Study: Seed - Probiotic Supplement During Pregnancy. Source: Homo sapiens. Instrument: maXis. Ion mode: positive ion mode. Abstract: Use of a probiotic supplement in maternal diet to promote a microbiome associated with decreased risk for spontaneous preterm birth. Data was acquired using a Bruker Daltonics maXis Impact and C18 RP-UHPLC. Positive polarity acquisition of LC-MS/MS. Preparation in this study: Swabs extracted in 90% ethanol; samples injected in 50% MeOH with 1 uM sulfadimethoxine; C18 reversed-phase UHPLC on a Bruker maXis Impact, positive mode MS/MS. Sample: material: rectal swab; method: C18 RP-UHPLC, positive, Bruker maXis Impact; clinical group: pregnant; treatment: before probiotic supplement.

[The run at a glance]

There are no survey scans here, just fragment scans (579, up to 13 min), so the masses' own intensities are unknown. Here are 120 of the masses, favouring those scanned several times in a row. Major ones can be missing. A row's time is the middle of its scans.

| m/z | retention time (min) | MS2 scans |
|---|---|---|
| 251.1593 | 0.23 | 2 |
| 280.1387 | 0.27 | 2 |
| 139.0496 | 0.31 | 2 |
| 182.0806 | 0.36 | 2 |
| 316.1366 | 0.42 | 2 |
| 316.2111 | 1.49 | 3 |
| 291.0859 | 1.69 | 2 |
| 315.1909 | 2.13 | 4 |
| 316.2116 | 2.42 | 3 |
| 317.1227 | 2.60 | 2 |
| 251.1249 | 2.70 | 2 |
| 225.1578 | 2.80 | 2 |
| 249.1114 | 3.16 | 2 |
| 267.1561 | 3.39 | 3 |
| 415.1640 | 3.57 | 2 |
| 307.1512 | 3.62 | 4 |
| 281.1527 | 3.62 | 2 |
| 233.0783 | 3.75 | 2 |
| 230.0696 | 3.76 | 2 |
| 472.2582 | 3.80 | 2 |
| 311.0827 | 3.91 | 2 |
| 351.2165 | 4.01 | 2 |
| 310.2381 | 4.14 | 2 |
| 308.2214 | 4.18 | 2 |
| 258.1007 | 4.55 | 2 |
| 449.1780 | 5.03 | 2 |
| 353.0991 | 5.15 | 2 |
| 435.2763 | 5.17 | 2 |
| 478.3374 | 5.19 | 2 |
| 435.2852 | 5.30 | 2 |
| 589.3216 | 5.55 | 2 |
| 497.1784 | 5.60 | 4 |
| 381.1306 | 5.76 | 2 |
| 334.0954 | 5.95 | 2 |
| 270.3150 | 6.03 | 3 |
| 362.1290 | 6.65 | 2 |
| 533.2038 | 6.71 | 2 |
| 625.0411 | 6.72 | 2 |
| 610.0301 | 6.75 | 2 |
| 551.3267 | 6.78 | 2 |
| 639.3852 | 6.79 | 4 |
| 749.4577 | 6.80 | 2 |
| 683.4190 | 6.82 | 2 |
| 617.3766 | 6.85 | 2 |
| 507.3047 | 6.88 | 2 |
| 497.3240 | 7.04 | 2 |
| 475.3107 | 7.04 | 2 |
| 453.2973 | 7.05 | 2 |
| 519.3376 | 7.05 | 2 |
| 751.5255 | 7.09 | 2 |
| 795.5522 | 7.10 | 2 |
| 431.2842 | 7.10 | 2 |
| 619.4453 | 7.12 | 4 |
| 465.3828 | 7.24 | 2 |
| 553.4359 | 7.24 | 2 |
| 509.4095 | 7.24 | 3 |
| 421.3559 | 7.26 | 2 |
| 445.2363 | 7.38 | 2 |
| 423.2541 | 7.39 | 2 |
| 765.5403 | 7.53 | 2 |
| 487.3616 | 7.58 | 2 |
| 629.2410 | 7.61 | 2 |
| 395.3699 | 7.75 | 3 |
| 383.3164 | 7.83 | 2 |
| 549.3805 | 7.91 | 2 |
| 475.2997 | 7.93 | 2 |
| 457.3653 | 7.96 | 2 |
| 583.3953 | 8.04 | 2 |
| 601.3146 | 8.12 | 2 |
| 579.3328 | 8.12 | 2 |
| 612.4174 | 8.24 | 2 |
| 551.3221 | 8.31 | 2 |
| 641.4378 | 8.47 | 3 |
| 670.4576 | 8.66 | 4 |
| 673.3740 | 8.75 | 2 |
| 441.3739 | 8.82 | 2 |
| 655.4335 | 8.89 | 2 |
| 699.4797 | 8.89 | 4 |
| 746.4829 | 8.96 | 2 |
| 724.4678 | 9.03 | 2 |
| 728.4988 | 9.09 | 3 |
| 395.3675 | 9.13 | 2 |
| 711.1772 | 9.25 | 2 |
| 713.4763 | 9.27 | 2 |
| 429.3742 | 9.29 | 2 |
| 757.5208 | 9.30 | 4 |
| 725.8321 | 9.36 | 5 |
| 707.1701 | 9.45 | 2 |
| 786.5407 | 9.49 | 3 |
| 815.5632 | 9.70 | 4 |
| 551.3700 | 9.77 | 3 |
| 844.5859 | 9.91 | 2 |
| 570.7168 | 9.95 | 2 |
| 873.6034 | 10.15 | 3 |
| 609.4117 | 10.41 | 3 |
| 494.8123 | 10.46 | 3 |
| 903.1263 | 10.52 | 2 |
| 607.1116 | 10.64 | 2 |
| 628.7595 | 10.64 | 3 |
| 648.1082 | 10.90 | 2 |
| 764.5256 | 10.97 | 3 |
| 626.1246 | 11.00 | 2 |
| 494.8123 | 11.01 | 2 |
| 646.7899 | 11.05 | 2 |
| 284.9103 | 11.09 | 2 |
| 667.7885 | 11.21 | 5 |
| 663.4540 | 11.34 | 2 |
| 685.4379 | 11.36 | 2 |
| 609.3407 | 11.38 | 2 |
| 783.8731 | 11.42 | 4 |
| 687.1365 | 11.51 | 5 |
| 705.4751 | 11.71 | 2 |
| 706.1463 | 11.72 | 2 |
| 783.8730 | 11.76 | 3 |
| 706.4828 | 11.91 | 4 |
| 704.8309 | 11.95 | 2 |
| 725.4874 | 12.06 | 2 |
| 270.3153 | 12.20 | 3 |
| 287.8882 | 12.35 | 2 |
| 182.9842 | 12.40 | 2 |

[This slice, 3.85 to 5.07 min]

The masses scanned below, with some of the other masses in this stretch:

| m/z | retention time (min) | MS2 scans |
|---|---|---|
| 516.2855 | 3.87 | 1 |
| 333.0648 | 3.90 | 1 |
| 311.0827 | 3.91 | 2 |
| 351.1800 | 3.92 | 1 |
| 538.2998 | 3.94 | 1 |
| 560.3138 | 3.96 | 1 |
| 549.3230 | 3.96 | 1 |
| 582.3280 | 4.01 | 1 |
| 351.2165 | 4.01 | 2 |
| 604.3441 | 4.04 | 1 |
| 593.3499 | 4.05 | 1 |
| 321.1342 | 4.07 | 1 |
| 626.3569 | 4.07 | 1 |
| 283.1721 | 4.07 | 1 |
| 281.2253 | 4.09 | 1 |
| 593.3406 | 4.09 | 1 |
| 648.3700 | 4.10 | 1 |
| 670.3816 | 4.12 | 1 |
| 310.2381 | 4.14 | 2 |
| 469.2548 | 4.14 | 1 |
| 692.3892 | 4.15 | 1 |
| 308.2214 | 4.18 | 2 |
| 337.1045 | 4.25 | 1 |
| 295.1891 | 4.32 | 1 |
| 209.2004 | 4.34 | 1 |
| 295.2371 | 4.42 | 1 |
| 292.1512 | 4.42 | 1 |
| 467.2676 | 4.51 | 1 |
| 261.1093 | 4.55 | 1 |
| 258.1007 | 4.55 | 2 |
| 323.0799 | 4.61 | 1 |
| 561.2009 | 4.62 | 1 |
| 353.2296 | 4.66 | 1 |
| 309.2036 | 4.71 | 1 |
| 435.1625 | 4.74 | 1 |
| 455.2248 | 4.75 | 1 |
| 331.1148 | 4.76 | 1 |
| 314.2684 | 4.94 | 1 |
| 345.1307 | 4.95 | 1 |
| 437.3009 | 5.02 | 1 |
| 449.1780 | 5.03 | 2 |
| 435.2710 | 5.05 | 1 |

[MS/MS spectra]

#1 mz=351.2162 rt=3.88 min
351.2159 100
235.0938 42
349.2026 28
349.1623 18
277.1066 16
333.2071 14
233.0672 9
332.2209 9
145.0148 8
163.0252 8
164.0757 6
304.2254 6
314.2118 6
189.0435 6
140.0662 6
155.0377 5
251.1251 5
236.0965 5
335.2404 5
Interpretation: Tentative composition C18H32NaO5+. This scan alone may not settle the call.

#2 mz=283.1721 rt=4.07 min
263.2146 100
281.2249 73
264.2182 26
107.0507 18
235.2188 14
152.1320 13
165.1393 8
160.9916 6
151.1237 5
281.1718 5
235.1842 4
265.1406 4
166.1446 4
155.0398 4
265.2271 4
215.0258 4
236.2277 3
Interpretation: Tentative composition C19H23O2+. This scan alone may not settle the call. Much of the strong signal is not assigned to this ion.

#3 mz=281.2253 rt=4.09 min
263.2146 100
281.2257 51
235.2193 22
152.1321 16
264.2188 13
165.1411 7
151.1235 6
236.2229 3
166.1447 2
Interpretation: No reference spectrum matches. No confident formula. Mass differences fit H2O to 263.2146, CH2O2 to 235.2193. Low-mass fragments fit 151.1235 C9H15N2+.

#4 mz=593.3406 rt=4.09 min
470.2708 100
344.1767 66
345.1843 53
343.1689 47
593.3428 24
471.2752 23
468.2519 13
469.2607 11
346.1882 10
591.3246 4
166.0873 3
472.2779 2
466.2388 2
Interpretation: Likely formula C33H44N4O6 ([M+H]+, ion C33H45N4O6+). Likely class: Tetrapyrroles and derivatives. This scan alone may not settle the call.
Peak assignments: m/z 470.2708 C31H36NO3+ | m/z 469.2607 C28H37O6+ | m/z 345.1843 C24H25O2+ | m/z 343.1689 C24H23O2+
Possible structures for C33H44N4O6 [M+H]+ (probability): CCC1=C(C)C(=O)NC1CC1=NC(=Cc2[nH]c(CC3NC(=O)C(CC)C3C)c(C)c2CCC(=O)O)C(CCC(=O)O)=C1C (in silico): 0.10 | CCC=C(C)C(Cc1[nH]c(C=C2N=C(CC3NC(=O)C(C)=C3CC)C(C)=C2CCC(=O)O)c(CCC(=O)O)c1C)NC=O: 0.03 | not listed: 0.87

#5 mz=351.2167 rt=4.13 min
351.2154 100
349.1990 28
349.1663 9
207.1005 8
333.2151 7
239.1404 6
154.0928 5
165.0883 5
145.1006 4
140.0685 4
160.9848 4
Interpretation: Tentative composition C20H31O5+. This scan alone may not settle the call.

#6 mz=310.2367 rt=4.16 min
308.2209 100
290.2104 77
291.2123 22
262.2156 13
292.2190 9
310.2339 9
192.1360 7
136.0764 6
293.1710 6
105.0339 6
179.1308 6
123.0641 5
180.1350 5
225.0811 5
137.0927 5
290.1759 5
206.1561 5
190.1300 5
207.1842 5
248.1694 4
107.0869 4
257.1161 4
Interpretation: Tentative composition C18H32NO3+.

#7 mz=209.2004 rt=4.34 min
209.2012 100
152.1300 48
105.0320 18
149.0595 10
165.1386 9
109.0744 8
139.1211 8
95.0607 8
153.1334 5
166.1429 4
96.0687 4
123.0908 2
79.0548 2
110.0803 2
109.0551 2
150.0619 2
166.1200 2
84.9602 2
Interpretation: Likely formula C13H24N2 ([M+H]+, ion C13H25N2+). Likely class: Azoles. This scan alone may not settle the call.
Peak assignments: m/z 209.2012 C13H25N2+ (precursor) | m/z 165.1386 C10H17N2+ | m/z 139.1211 C8H15N2+ | m/z 123.0908 C7H11N2+ | m/z 109.0744 C6H9N2+ | m/z 95.0607 C5H7N2+ | m/z 79.0548 C6H7+
Possible structures for C13H24N2 [M+H]+ (probability): 2,5-dipentyl-1H-imidazole, CCCCCc1cnc(CCCCC)[nH]1: 0.19 | 3,5-dipentyl-1H-pyrazole, CCCCCc1cc(CCCCC)[nH]n1: 0.07 | 4,5-dipentyl-1H-imidazole, CCCCCc1nc[nH]c1CCCCC: 0.06 | not listed: 0.68

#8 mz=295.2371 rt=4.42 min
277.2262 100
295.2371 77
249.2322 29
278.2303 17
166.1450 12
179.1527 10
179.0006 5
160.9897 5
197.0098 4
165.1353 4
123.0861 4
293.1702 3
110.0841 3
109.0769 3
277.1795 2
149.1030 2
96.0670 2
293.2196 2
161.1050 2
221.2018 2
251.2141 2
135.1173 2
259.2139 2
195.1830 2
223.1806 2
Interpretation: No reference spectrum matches. Tentative formulas, best first: C17H31N2O2+ 0.90. The first would be C17H30N2O2 as [M+H]+. If C17H31N2O2+: peaks explained: 277.2262 C17H29N2O+, 249.2322 C16H29N2+, 179.1527 C11H19N2+. Mass differences fit H2O to 277.2262, CH2O2 to 249.2322.

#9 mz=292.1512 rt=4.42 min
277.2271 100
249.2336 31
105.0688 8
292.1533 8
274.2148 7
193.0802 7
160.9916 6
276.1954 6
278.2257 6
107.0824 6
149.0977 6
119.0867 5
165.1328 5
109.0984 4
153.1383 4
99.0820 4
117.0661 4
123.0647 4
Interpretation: The ion is C14H23NNaO4+. Another ion of the same compound would help confirm this. Much of the strong signal is not assigned to this ion.

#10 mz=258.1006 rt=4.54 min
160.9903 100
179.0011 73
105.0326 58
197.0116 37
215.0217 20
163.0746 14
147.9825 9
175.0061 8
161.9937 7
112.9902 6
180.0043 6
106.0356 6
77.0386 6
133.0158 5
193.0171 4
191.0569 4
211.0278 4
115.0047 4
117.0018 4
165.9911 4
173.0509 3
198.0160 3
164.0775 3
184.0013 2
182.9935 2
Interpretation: Reads as metal adduct ion.

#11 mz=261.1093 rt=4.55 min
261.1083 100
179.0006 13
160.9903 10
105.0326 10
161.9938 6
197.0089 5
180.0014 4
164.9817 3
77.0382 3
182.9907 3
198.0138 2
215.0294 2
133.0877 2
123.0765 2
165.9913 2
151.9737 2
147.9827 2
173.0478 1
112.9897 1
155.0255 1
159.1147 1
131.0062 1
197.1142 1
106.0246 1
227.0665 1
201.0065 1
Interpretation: The ion is C13H18NaO4+. Another ion of the same compound would help confirm this.

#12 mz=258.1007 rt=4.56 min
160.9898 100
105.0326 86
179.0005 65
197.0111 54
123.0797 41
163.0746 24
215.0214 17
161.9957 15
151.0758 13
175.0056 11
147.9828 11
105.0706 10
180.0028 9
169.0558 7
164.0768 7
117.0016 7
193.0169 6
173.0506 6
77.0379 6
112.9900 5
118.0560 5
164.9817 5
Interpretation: Reads as metal adduct ion.

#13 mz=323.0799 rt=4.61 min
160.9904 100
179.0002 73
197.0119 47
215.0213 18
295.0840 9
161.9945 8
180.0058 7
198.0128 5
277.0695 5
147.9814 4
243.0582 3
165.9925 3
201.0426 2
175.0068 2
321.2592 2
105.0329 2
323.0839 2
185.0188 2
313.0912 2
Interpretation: Reads as metal adduct ion.

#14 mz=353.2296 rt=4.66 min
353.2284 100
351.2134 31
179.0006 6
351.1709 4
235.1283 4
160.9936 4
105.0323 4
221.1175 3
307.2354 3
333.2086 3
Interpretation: Tentative composition C18H34NaO5+. This scan alone may not settle the call.

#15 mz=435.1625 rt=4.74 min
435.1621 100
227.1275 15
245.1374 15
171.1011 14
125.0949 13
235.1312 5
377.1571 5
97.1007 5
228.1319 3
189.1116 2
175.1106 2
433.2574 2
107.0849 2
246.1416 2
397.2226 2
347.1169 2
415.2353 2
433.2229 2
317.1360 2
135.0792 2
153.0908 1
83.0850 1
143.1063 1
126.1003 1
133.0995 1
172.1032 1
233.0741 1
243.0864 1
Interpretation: Tentative composition C20H28NaO9+. This scan alone may not settle the call.
Peak assignments: m/z 435.1621 C20H28NaO9+ (precursor) | m/z 243.0864 C11H15O6+ | m/z 227.1275 C12H19O4+ | m/z 189.1116 C9H17O4+ | m/z 171.1011 C9H15O3+ | m/z 153.0908 C9H13O2+ | m/z 143.1063 C8H15O2+ | m/z 107.0849 C8H11+ | m/z 97.1007 C7H13+ | m/z 83.0850 C6H11+

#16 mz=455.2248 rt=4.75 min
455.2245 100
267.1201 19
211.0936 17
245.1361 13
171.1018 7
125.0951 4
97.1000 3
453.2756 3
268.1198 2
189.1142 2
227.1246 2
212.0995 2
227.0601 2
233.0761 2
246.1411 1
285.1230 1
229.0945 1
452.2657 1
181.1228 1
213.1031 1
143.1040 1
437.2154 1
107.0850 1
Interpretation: Tentative composition C21H36NaO9+.
Peak assignments: m/z 455.2245 C21H36NaO9+ (precursor) | m/z 437.2154 C21H34NaO8+ | m/z 233.0761 C11H14NaO4+ | m/z 181.1228 C11H17O2+ | m/z 171.1018 C9H15O3+ | m/z 125.0951 C8H13O+ | m/z 107.0850 C8H11+ | m/z 97.1000 C7H13+

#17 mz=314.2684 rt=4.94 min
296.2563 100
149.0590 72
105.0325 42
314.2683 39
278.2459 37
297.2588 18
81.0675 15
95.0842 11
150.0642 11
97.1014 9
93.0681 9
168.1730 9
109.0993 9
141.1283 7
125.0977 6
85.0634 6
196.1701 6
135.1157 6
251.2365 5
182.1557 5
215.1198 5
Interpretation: Likely formula C18H35NO3 ([M+H]+, ion C18H36NO3+).
Peak assignments: m/z 314.2683 C18H36NO3+ (precursor) | m/z 296.2563 C18H34NO2+ | m/z 278.2459 C18H32NO+ | m/z 251.2365 C17H31O+ | m/z 196.1701 C12H22NO+ | m/z 168.1730 C11H22N+ | m/z 141.1283 C9H17O+ | m/z 135.1157 C10H15+ | m/z 109.0993 C8H13+ | m/z 105.0325 C7H5O+ | m/z 97.1014 C7H13+ | m/z 95.0842 C7H11+ | m/z 93.0681 C7H9+ | m/z 85.0634 C5H9O+

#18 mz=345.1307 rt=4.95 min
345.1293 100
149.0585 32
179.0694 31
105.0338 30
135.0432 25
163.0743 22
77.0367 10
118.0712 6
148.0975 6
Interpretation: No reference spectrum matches. Tentative formulas, best first: C14H21N2O8+ 0.43.

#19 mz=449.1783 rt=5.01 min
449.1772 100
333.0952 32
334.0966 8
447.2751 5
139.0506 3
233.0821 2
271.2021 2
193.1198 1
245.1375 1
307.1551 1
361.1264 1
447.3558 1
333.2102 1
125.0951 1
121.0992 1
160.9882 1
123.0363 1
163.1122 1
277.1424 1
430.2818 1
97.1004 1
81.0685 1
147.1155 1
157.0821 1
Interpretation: Tentative composition C21H30NaO9+. This scan alone may not settle the call.
Peak assignments: m/z 449.1772 C21H30NaO9+ (precursor) | m/z 333.0952 C15H18NaO7+ | m/z 307.1551 C17H23O5+ | m/z 233.0821 C13H13O4+

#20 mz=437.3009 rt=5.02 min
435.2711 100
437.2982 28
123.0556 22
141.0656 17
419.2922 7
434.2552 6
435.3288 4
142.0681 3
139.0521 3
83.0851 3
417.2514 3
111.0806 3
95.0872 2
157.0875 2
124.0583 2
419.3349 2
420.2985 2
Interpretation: Tentative composition C24H41N2O5+. This scan alone may not settle the call. Much of the strong signal is not assigned to this ion.

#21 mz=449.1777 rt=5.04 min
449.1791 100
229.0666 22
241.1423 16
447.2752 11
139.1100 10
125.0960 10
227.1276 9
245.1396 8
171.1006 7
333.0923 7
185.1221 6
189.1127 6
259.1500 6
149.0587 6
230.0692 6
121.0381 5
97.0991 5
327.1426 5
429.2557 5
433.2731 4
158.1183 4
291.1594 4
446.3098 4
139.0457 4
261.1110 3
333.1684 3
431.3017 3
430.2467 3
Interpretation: Tentative composition C21H30NaO9+. This scan alone may not settle the call.
Peak assignments: m/z 449.1791 C21H30NaO9+ (precursor) | m/z 333.0923 C15H18NaO7+ | m/z 291.1594 C17H23O4+ | m/z 245.1396 C12H21O5+ | m/z 229.0666 C8H14NaO6+ | m/z 227.1276 C12H19O4+ | m/z 189.1127 C9H17O4+ | m/z 171.1006 C9H15O3+ | m/z 149.0587 C9H9O2+ | m/z 125.0960 C8H13O+ | m/z 97.0991 C7H13+

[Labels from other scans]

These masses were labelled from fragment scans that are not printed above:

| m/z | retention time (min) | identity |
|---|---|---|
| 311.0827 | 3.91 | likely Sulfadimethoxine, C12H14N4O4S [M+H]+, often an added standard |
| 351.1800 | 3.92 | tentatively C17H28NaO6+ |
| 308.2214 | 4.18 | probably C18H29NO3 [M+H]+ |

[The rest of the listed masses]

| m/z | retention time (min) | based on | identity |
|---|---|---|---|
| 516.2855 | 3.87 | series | probably an ethoxylated polymer, in a series with steps of C2H4O |
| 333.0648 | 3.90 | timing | probably [M+Na]+ of the molecule that gives 311.0827 (likely Sulfadimethoxine), often an added standard |
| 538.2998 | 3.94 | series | probably an ethoxylated polymer, in a series with steps of C2H4O |
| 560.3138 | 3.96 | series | probably an ethoxylated polymer, in a series with steps of C2H4O |
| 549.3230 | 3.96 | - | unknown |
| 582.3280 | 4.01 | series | probably an ethoxylated polymer, in a series with steps of C2H4O |
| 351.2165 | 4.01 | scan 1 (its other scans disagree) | tentatively C18H32NaO5+ |
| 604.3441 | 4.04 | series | probably an ethoxylated polymer, in a series with steps of C2H4O |
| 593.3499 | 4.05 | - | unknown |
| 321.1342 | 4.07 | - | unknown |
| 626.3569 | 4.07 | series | probably an ethoxylated polymer, in a series with steps of C2H4O |
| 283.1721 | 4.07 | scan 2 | tentatively C19H23O2+ (the spectrum may be mixed) |
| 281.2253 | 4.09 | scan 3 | unknown |
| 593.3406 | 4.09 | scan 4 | probably C33H44N4O6 [M+H]+ |
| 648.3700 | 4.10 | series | probably an ethoxylated polymer, in a series with steps of C2H4O |
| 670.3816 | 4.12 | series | probably an ethoxylated polymer, in a series with steps of C2H4O |
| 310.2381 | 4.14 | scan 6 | tentatively C18H32NO3+ |
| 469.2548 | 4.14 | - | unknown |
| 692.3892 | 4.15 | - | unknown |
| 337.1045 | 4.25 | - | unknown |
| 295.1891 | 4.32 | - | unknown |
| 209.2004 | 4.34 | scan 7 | probably C13H24N2 [M+H]+ |
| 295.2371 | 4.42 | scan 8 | unknown |
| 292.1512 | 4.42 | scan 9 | probably C14H23NNaO4+ (the spectrum may be mixed) |
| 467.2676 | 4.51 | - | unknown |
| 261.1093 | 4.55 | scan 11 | probably C13H18NaO4+ |
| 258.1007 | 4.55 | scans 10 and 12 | probably a metal adduct ion |
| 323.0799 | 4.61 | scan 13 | probably a metal adduct ion |
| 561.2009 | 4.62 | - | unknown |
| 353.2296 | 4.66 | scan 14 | tentatively C18H34NaO5+ |
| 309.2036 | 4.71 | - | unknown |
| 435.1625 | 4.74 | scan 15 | tentatively C20H28NaO9+ |
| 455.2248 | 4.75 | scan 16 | tentatively C21H36NaO9+ |
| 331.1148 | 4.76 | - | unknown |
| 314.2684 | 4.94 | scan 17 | probably C18H35NO3 [M+H]+ |
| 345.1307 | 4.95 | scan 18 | unknown |
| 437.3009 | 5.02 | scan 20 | tentatively C24H41N2O5+ (the spectrum may be mixed) |
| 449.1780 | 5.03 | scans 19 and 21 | tentatively C21H30NaO9+ |
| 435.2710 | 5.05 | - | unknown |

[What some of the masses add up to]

- At 3.91 min, 2 masses probably come from one molecule, likely Sulfadimethoxine (C12H14N4O4S), often an added standard: 311.0827 [M+H]+ and 333.0648 [M+Na]+.